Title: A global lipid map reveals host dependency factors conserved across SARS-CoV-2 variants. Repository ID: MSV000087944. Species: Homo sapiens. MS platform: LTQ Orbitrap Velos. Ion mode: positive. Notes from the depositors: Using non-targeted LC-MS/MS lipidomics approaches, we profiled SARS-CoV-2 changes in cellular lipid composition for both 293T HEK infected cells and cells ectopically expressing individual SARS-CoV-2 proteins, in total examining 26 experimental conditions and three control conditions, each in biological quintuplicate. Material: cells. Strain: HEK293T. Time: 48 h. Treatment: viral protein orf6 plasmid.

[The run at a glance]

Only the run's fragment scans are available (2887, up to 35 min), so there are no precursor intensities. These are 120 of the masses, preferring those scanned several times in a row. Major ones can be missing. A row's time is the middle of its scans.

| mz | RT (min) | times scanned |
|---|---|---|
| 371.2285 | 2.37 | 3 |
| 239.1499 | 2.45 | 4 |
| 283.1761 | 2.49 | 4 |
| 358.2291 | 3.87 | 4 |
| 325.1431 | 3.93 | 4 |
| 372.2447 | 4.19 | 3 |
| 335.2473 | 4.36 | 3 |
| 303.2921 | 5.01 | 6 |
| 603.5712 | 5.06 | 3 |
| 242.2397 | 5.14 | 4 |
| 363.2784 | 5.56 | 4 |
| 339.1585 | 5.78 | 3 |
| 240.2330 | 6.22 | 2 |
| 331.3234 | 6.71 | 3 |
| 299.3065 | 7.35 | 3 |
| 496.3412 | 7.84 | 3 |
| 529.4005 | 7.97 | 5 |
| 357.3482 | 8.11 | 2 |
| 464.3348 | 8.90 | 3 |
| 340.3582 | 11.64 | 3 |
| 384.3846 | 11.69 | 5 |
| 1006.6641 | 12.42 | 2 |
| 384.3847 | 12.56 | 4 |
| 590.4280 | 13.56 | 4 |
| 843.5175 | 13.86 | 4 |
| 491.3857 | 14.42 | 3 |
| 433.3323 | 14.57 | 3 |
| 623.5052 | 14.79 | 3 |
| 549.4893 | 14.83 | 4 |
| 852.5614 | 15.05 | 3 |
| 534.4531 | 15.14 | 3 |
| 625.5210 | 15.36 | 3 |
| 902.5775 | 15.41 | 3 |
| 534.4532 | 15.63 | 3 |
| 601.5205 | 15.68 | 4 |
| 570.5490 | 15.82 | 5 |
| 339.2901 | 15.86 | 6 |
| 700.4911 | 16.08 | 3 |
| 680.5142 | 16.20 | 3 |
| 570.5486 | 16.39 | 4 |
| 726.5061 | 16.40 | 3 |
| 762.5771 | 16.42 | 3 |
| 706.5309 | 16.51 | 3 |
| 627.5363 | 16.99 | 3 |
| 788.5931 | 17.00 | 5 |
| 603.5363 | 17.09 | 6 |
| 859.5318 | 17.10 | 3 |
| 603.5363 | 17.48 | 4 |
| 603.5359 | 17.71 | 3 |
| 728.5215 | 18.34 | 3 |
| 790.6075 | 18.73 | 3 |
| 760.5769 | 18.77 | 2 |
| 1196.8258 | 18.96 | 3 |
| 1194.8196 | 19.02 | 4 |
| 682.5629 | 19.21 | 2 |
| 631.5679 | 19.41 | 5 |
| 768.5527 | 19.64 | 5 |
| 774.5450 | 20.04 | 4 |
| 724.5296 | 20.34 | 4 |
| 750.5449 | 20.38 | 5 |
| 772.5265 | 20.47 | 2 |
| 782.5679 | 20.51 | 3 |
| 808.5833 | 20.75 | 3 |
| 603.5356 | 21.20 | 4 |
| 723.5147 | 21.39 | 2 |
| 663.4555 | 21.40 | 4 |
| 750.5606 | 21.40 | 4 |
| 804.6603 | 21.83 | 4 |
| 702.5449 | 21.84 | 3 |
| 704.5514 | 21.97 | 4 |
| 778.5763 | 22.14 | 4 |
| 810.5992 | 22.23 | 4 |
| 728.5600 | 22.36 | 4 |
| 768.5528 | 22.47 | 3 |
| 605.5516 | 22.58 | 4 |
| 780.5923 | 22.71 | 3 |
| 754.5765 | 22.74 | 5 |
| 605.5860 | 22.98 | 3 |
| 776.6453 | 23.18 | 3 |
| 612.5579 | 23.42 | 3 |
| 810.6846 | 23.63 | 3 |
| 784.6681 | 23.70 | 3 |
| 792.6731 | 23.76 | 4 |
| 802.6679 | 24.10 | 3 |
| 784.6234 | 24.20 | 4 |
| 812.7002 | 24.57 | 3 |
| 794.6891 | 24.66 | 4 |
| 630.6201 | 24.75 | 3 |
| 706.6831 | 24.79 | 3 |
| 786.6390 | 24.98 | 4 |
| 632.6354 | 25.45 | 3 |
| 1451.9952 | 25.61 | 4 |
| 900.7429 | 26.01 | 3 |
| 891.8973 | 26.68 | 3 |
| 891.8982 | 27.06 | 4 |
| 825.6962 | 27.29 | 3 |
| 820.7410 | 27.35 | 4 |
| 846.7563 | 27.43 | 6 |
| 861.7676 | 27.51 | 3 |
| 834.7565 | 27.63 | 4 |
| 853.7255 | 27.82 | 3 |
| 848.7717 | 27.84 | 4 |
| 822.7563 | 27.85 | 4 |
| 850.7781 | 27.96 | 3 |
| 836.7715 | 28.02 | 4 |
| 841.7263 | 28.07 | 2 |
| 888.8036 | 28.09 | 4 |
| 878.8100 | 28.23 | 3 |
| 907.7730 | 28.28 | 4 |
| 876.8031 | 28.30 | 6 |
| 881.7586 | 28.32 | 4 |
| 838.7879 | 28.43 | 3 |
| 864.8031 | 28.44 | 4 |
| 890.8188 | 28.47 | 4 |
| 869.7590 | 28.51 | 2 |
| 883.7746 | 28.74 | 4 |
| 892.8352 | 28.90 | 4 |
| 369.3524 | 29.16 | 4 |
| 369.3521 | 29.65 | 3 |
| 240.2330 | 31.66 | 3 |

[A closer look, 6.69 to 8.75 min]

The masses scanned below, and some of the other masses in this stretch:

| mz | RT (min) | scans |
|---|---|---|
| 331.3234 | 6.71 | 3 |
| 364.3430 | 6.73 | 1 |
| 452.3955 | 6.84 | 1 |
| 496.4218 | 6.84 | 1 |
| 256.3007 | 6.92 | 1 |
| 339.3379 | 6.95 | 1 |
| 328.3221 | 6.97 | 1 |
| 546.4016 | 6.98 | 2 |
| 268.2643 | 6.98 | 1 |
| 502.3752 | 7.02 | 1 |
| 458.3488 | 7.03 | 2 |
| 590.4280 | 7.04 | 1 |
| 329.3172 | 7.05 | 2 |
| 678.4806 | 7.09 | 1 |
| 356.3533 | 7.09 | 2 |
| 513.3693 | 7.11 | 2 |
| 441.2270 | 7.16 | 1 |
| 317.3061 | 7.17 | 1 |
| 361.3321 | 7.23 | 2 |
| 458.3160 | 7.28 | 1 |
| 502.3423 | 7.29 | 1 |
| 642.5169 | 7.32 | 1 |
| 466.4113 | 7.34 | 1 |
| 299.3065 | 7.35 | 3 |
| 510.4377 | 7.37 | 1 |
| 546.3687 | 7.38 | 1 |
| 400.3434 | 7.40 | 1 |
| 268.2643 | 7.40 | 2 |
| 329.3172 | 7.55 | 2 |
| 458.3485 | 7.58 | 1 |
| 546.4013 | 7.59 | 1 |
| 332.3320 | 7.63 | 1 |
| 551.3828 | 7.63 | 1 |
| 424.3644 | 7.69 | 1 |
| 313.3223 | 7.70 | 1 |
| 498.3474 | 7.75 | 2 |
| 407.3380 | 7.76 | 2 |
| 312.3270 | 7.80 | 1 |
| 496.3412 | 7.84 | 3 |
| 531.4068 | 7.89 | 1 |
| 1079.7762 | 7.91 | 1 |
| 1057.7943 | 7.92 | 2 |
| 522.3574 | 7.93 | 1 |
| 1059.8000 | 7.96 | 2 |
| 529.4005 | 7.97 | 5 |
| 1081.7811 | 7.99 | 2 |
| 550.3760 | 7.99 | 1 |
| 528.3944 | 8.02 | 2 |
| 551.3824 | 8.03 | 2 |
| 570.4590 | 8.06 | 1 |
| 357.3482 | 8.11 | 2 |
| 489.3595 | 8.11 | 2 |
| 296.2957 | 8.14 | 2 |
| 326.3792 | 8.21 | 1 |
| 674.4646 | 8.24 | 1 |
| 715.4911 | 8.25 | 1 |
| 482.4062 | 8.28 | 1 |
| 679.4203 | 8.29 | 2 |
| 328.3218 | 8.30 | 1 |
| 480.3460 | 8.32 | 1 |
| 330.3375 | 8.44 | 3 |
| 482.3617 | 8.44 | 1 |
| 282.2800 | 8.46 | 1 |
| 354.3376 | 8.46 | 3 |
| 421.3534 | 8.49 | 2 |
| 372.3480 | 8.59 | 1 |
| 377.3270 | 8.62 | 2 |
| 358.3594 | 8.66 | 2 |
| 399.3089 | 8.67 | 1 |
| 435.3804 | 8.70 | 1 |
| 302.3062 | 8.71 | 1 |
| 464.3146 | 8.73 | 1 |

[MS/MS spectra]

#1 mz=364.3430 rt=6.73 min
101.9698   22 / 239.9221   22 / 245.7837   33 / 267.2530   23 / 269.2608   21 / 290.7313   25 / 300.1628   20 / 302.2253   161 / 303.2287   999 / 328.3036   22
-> Tentative composition C20H46NO4+. Another ion of the same compound would help confirm this. Much of the strong signal is not assigned to this ion.

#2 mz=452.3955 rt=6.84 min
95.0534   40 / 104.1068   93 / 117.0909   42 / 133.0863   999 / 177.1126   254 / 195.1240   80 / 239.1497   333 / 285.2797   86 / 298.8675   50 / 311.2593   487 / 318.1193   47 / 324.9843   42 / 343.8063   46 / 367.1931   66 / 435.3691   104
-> [M+NH4]+ of C24H50O6; a weak lead is CCCCCCCCCCCCCCOCCOCCOCCOCCOCCO or something close to it. Estimated probability 0.52. Class: Organooxygen compounds.
Peak formulas, by exact mass: 117.0909 = C6H13O2+; 195.1240 = C8H19O5+; 239.1497 = C10H23O6+; 435.3691 = C24H51O6+ (loss of NH3)

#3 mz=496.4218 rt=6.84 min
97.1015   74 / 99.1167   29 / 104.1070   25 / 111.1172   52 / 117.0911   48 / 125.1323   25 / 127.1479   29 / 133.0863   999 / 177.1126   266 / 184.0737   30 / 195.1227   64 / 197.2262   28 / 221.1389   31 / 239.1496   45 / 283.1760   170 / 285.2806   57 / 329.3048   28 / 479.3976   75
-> [M+NH4]+ of C26H54O7; a weak lead is 3,6,9,12,15,18-Hexaoxadotriacontan-1-ol, CCCCCCCCCCCCCCOCCOCCOCCOCCOCCOCCO or something close to it. Estimated probability 0.50. Class: Organooxygen compounds.
Peak formulas, by exact mass: 97.1015 = C7H13+; 111.1172 = C8H15+; 117.0911 = C6H13O2+; 195.1227 = C8H19O5+; 239.1496 = C10H23O6+; 283.1760 = C12H27O7+
Structure candidates for C26H54O7 [M+NH4]+, most likely first: 3,6,9,12,15,18-Hexaoxadotriacontan-1-ol, CCCCCCCCCCCCCCOCCOCCOCCOCCOCCOCCO 25%; CCCCCCCCCCCCC(C)OCCOCCOCCOCCOCCOCCO (in silico) 7%; something else 68%

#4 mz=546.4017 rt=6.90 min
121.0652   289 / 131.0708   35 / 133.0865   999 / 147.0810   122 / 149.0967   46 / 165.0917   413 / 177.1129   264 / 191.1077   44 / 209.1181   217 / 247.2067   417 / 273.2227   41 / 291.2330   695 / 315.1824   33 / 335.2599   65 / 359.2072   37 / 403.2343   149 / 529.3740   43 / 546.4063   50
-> [M+NH4]+ of C29H52O8; a weak lead is CCCCCCCCCc1ccc(OCCOCCOCCOCCOCCOCCOCCO)cc1 or something close to it. Estimated probability 0.51.
Peak formulas, by exact mass: 121.0652 = C8H9O+; 147.0810 = C10H11O+; 149.0967 = C10H13O+; 165.0917 = C10H13O2+; 191.1077 = C12H15O2+; 209.1181 = C12H17O3+; 247.2067 = C17H27O+; 273.2227 = C19H29O+; 291.2330 = C19H31O2+; 403.2343 = C20H35O8+; 529.3740 = C29H53O8+ (loss of NH3); 546.4063 = precursor
Structure candidates for C29H52O8 [M+NH4]+, most likely first: CCCCCCCCCc1ccc(OCCOCCOCCOCCOCCOCCOCCO)cc1 21%; CCCCCCC(C)(C)c1ccc(OCCOCCOCCOCCOCCOCCOCCO)cc1 17%; something else 62%

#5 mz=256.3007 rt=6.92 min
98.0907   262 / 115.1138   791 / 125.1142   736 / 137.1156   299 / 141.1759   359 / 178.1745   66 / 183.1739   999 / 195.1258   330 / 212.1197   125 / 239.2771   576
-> Tentative composition C17H38N+. A better scan would help confirm this. Much of the strong signal is not assigned to this ion.

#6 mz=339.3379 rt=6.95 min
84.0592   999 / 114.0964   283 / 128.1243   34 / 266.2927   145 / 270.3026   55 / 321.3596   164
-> Tentative composition C21H43N2O+. A better scan would help confirm this. Much of the strong signal is not assigned to this ion.

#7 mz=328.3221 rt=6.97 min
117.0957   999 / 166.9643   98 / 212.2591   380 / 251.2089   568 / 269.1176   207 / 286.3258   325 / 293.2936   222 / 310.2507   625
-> Tentative composition C20H42NO2+. Much of the strong signal is not assigned to this ion.

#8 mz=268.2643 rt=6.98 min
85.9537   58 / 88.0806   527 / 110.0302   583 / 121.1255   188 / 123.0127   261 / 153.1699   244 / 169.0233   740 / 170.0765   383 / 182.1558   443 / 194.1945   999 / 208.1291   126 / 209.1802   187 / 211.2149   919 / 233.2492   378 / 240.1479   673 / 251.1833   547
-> Composition C17H34NO+; not identified further. A better scan would help confirm this. Much of the strong signal is not assigned to this ion.

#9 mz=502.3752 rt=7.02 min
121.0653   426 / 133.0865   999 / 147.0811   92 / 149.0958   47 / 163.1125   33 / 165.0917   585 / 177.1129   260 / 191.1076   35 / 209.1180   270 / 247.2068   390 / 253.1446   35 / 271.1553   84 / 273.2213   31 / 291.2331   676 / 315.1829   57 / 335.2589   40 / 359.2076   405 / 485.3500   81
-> [M+NH4]+ of C27H48O7; a weak lead is CCCCCCCCCc1ccc(OCCOCCOCCOCCOCCOCCO)cc1 or something close to it. Estimated probability 0.52. Class: Benzene and substituted derivatives.
Peak formulas, by exact mass: 121.0653 = C8H9O+; 147.0811 = C10H11O+; 149.0958 = C10H13O+; 165.0917 = C10H13O2+; 209.1180 = C12H17O3+; 247.2068 = C17H27O+; 271.1553 = C14H23O5+; 359.2076 = C18H31O7+; 485.3500 = C27H49O7+ (loss of NH3)
Structure candidates for C27H48O7 [M+NH4]+, most likely first: CCCCCCCCCc1ccc(OCCOCCOCCOCCOCCOCCO)cc1 37%; CCCCCCC(C)(C)c1ccc(OCCOCCOCCOCCOCCOCCO)cc1 29%; CCC(C)CCC(CC)c1ccc(OCCOCCOCCOCCOCCOCCO)cc1 4%; something else 30%

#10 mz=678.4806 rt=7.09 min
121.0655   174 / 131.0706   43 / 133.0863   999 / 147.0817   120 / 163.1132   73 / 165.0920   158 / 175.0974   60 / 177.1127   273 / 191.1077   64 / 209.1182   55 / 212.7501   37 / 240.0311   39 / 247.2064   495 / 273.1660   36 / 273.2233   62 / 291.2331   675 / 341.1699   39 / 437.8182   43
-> [M+NH4]+ of C35H64O11; a weak lead is CCCCCCCCCc1ccc(OCCOCCOCCOCCOCCOCCOCCOCCOCCOCCO)cc1 or something close to it. Estimated probability 0.52. Class: Phenol ethers.
Peak formulas, by exact mass: 121.0655 = C8H9O+; 131.0706 = C6H11O3+; 133.0863 = C6H13O3+; 147.0817 = C10H11O+; 163.1132 = C11H15O+; 165.0920 = C10H13O2+; 175.0974 = C8H15O4+; 177.1127 = C8H17O4+; 191.1077 = C12H15O2+; 209.1182 = C12H17O3+; 247.2064 = C17H27O+; 291.2331 = C19H31O2+
Structure candidates for C35H64O11 [M+NH4]+, most likely first: CCCCCCCCCc1ccc(OCCOCCOCCOCCOCCOCCOCCOCCOCCOCCO)cc1 34%; CC(C)CC(C)CC(C)c1ccc(OCCOCCOCCOCCOCCOCCOCCOCCOCCOCCO)cc1 6%; CCC(C)CCC(CC)c1ccc(OCCOCCOCCOCCOCCOCCOCCOCCOCCOCCO)cc1 6%; CCCCCCC(C)(C)c1ccc(OCCOCCOCCOCCOCCOCCOCCOCCOCCOCCO)cc1 4%; CC(C)CCCCCCc1ccc(OCCOCCOCCOCCOCCOCCOCCOCCOCCOCCO)cc1 3%; something else 47%

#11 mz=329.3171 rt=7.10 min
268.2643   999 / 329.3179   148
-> Composition C19H41N2O2+; not identified further. A better scan would help confirm this. Estimated probability 0.93.
Peak formulas, by exact mass: 268.2643 = C17H34NO+ (loss of C2H7NO); 329.3179 = precursor
Structure candidates for C19H40N2O2 [M+H]+, most likely first: N,N-dimethyl-3-(tetradecanoylamino)propan-1-amine oxide, CCCCCCCCCCCCCC(=O)NCCC[N+](C)(C)[O-] 16%; something else 84%

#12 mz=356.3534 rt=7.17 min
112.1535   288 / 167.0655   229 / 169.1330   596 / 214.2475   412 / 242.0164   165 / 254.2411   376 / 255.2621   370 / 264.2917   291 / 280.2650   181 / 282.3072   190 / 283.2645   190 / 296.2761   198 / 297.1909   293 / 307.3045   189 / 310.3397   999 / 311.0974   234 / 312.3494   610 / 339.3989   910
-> Tentative composition C22H46NO2+. Much of the strong signal is not assigned to this ion.

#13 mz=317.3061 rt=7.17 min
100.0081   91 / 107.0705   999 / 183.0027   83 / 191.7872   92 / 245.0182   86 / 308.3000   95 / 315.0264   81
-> Tentative composition C19H41O3+. A better scan would help confirm this. Estimated probability 0.79.
Peak formulas, by exact mass: 107.0705 = C4H11O3+

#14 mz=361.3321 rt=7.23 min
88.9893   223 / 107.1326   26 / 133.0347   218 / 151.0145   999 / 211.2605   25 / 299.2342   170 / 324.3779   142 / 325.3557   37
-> Composition C21H45O4+; not identified further. A better scan would help confirm this. Much of the strong signal is not assigned to this ion.

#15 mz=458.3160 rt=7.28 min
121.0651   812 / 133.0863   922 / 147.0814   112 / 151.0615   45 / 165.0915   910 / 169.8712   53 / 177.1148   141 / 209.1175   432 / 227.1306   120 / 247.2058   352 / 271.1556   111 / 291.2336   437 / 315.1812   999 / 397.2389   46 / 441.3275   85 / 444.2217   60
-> Fragments with one fitting formula: 133.0863 C6H13O3+, 121.0651 C8H9O+. Possible markers: 133.0863 (polyethylene glycol unit). No formula scored well. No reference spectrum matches.

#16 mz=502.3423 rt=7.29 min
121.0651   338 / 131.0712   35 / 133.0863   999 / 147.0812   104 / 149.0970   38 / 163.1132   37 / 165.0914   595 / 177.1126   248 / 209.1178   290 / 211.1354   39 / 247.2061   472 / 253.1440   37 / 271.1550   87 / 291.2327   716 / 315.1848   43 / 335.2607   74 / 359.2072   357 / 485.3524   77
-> Fragments with one fitting formula: 133.0863 C6H13O3+, 121.0651 C8H9O+. Possible markers: 133.0863 (polyethylene glycol unit). No formula scored well. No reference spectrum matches.

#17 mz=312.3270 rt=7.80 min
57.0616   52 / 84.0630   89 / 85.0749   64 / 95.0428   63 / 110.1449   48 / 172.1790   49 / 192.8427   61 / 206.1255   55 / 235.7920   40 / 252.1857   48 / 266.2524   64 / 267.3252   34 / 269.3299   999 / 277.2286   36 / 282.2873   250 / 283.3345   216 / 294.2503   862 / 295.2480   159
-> Tentative composition C20H42NO+. Another ion of the same compound would help confirm this. Much of the strong signal is not assigned to this ion.

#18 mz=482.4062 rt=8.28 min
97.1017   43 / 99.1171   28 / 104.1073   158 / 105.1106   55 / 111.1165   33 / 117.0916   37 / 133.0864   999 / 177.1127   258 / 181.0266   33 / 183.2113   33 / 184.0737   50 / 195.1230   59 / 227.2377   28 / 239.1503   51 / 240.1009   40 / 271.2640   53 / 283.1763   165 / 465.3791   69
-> Likely formula C25H52O7 ([M+NH4]+, ion C25H56NO7+). Estimated probability 0.85.
Peak formulas, by exact mass: 97.1017 = C7H13+; 195.1230 = C8H19O5+; 239.1503 = C10H23O6+; 283.1763 = C12H27O7+; 465.3791 = C25H53O7+ (loss of NH3)
Structure candidates for C25H52O7 [M+NH4]+, most likely first: CCCCCCCCCCCCCOCCOCCOCCOCCOCCOCCO 20%; CCCCCCCCCCCC(C)OCCOCCOCCOCCOCCOCCO (in silico) 8%; something else 72%

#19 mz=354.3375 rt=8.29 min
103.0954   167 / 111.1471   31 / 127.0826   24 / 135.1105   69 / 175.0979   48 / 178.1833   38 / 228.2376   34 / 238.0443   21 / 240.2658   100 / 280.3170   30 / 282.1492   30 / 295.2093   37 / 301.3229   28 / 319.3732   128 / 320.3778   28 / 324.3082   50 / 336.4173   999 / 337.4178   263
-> Tentative composition C22H44NO2+. A better scan would help confirm this. Much of the strong signal is not assigned to this ion.

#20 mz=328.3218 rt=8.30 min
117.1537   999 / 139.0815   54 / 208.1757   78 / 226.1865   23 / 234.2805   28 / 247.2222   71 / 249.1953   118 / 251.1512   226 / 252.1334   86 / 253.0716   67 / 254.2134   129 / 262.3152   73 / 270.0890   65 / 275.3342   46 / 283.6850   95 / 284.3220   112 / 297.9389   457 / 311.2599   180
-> Tentative composition C20H42NO2+. Much of the strong signal is not assigned to this ion.

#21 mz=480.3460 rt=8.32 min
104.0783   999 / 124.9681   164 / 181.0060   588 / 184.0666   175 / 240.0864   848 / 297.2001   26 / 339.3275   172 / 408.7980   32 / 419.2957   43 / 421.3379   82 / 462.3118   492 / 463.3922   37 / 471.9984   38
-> Tentative composition C24H51NO6P+.

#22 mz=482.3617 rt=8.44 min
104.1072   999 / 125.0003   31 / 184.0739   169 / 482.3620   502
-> Likely the lipid LPC O-16:0 (C24H52NO6P, [M+H]+). Estimated probability 0.84.
Peak formulas, by exact mass: 104.1072 = C5H14NO+; 184.0739 = C5H15NO4P+; 482.3620 = precursor

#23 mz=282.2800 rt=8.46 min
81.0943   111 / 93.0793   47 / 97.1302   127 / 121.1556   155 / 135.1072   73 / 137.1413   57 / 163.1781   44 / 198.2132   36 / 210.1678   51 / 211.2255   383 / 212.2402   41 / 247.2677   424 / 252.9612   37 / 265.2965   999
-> Tentative composition C18H36NO+. Much of the strong signal is not assigned to this ion.

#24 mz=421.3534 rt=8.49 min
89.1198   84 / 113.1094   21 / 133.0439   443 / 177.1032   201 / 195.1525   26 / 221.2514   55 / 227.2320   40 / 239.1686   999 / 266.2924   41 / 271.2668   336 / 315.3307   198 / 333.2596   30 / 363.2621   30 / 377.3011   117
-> Composition C23H49O6+; not identified further. A better scan would help confirm this. Much of the strong signal is not assigned to this ion.

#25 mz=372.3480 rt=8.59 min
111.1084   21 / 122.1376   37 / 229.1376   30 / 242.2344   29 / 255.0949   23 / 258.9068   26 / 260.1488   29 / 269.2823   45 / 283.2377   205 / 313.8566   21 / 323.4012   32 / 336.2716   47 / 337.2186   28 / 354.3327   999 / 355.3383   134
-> Tentative composition C22H46NO3+.

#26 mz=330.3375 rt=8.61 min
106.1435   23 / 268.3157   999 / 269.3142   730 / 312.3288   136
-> Composition C20H44NO2+; not identified further. Much of the strong signal is not assigned to this ion.

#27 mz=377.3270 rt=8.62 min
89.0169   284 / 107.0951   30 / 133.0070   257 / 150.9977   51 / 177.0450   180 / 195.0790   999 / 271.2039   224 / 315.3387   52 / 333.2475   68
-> Composition C21H45O5+; not identified further. A better scan would help confirm this.

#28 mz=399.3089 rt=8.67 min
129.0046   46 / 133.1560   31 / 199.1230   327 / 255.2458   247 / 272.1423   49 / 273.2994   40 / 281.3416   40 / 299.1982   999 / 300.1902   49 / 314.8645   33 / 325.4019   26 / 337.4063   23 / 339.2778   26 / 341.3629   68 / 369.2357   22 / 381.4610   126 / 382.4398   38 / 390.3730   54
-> Composition C21H44NaO5+; not identified further. Another ion of the same compound would help confirm this. Much of the strong signal is not assigned to this ion.

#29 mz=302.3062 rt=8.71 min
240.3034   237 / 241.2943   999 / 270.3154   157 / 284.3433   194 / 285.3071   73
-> Tentative composition C18H40NO2+. Much of the strong signal is not assigned to this ion.

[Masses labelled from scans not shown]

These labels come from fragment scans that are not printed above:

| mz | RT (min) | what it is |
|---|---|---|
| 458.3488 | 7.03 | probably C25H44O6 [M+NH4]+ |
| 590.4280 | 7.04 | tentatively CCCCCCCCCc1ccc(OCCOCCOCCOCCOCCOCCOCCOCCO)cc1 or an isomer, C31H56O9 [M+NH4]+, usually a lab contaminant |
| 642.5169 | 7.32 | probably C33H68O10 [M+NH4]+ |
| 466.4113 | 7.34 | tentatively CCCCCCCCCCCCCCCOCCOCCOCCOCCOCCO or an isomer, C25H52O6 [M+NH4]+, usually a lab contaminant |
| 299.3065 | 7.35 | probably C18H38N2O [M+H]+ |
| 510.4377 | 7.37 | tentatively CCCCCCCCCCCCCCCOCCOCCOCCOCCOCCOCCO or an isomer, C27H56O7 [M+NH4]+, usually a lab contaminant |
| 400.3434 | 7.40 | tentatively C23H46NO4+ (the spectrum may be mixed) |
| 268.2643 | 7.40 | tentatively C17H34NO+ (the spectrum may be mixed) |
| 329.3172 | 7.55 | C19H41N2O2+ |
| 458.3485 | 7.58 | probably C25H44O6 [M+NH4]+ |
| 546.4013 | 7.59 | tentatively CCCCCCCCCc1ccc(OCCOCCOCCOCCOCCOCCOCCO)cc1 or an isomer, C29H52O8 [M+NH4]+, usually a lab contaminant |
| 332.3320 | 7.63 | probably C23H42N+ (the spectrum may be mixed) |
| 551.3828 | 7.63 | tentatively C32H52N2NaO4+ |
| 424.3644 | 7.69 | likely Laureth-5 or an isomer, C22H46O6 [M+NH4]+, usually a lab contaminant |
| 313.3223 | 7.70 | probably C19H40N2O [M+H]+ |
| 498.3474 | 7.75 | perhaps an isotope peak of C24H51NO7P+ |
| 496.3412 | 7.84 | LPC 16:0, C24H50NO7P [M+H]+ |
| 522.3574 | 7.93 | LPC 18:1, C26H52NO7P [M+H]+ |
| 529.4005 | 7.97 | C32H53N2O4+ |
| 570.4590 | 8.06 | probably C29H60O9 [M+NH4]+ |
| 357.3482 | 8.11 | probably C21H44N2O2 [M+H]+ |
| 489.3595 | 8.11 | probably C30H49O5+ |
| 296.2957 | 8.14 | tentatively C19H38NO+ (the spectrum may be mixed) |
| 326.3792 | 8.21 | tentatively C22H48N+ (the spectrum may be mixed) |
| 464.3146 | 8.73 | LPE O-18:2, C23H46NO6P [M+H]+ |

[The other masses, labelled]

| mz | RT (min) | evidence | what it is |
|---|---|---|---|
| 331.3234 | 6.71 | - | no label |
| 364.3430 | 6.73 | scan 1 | tentatively C20H46NO4+ (the spectrum may be mixed) |
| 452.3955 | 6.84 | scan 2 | tentatively CCCCCCCCCCCCCCOCCOCCOCCOCCOCCO or an isomer, C24H50O6 [M+NH4]+, usually a lab contaminant |
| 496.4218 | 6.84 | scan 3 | tentatively 3,6,9,12,15,18-Hexaoxadotriacontan-1-ol or an isomer, C26H54O7 [M+NH4]+, usually a lab contaminant |
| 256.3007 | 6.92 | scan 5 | tentatively C17H38N+ (the spectrum may be mixed) |
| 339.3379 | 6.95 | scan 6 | tentatively C21H43N2O+ (the spectrum may be mixed) |
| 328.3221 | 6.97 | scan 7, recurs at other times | tentatively C20H42NO2+ (the spectrum may be mixed) (perhaps background, or a peak's tail) |
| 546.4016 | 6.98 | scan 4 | tentatively CCCCCCCCCc1ccc(OCCOCCOCCOCCOCCOCCOCCO)cc1 or an isomer, C29H52O8 [M+NH4]+, usually a lab contaminant |
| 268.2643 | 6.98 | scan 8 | probably C17H34NO+ (the spectrum may be mixed) |
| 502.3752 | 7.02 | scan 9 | tentatively CCCCCCCCCc1ccc(OCCOCCOCCOCCOCCOCCO)cc1 or an isomer, C27H48O7 [M+NH4]+, usually a lab contaminant |
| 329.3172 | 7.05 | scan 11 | probably C19H41N2O2+ |
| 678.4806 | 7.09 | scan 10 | tentatively CCCCCCCCCc1ccc(OCCOCCOCCOCCOCCOCCOCCOCCOCCOCCO)cc1 or an isomer, C35H64O11 [M+NH4]+, usually a lab contaminant |
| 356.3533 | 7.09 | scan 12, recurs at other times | tentatively C22H46NO2+ (the spectrum may be mixed) (perhaps background, or a peak's tail) |
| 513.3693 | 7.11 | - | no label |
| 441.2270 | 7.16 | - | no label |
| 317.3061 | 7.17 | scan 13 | tentatively C19H41O3+ |
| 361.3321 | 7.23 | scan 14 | probably C21H45O4+ (the spectrum may be mixed) |
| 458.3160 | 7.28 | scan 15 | no label |
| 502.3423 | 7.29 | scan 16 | no label |
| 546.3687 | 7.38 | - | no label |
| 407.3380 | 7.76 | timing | probably [M+H]+ of the molecule that gives 424.3644 (likely Laureth-5 or an isomer), usually a lab contaminant |
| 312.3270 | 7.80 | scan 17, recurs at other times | tentatively C20H42NO+ (the spectrum may be mixed) (perhaps background, or a peak's tail) |
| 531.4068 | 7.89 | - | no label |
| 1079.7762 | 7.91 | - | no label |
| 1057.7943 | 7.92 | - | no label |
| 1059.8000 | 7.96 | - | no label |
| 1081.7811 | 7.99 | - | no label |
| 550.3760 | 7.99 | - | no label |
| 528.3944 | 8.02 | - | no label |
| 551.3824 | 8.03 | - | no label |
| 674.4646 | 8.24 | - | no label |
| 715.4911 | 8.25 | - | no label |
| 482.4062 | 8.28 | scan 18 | probably C25H52O7 [M+NH4]+ |
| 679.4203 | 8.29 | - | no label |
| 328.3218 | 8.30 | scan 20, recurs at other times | tentatively C20H42NO2+ (the spectrum may be mixed) (perhaps background, or a peak's tail) |
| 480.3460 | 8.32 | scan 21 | tentatively C24H51NO6P+ |
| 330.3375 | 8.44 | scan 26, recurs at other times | probably C20H44NO2+ (the spectrum may be mixed) (perhaps background, or a peak's tail) |
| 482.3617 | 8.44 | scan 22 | likely LPC O-16:0, C24H52NO6P [M+H]+ |
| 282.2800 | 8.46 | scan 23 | tentatively C18H36NO+ (the spectrum may be mixed) |
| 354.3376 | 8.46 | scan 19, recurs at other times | tentatively C22H44NO2+ (the spectrum may be mixed) (perhaps background, or a peak's tail) |
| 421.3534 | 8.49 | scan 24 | probably C23H49O6+ (the spectrum may be mixed) |
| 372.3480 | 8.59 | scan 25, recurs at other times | tentatively C22H46NO3+ (perhaps background, or a peak's tail) |
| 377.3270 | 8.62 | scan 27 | probably C21H45O5+ |
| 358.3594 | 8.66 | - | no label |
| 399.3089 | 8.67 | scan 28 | probably C21H44NaO5+ (the spectrum may be mixed) |
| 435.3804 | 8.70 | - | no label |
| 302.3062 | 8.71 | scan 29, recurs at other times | tentatively C18H40NO2+ (the spectrum may be mixed) (perhaps background, or a peak's tail) |

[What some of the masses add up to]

- At 7.69 min, 2 masses probably come from one molecule, likely Laureth-5 or an isomer (C22H46O6), usually a lab contaminant: 424.3644 [M+NH4]+ and 407.3380 [M+H]+.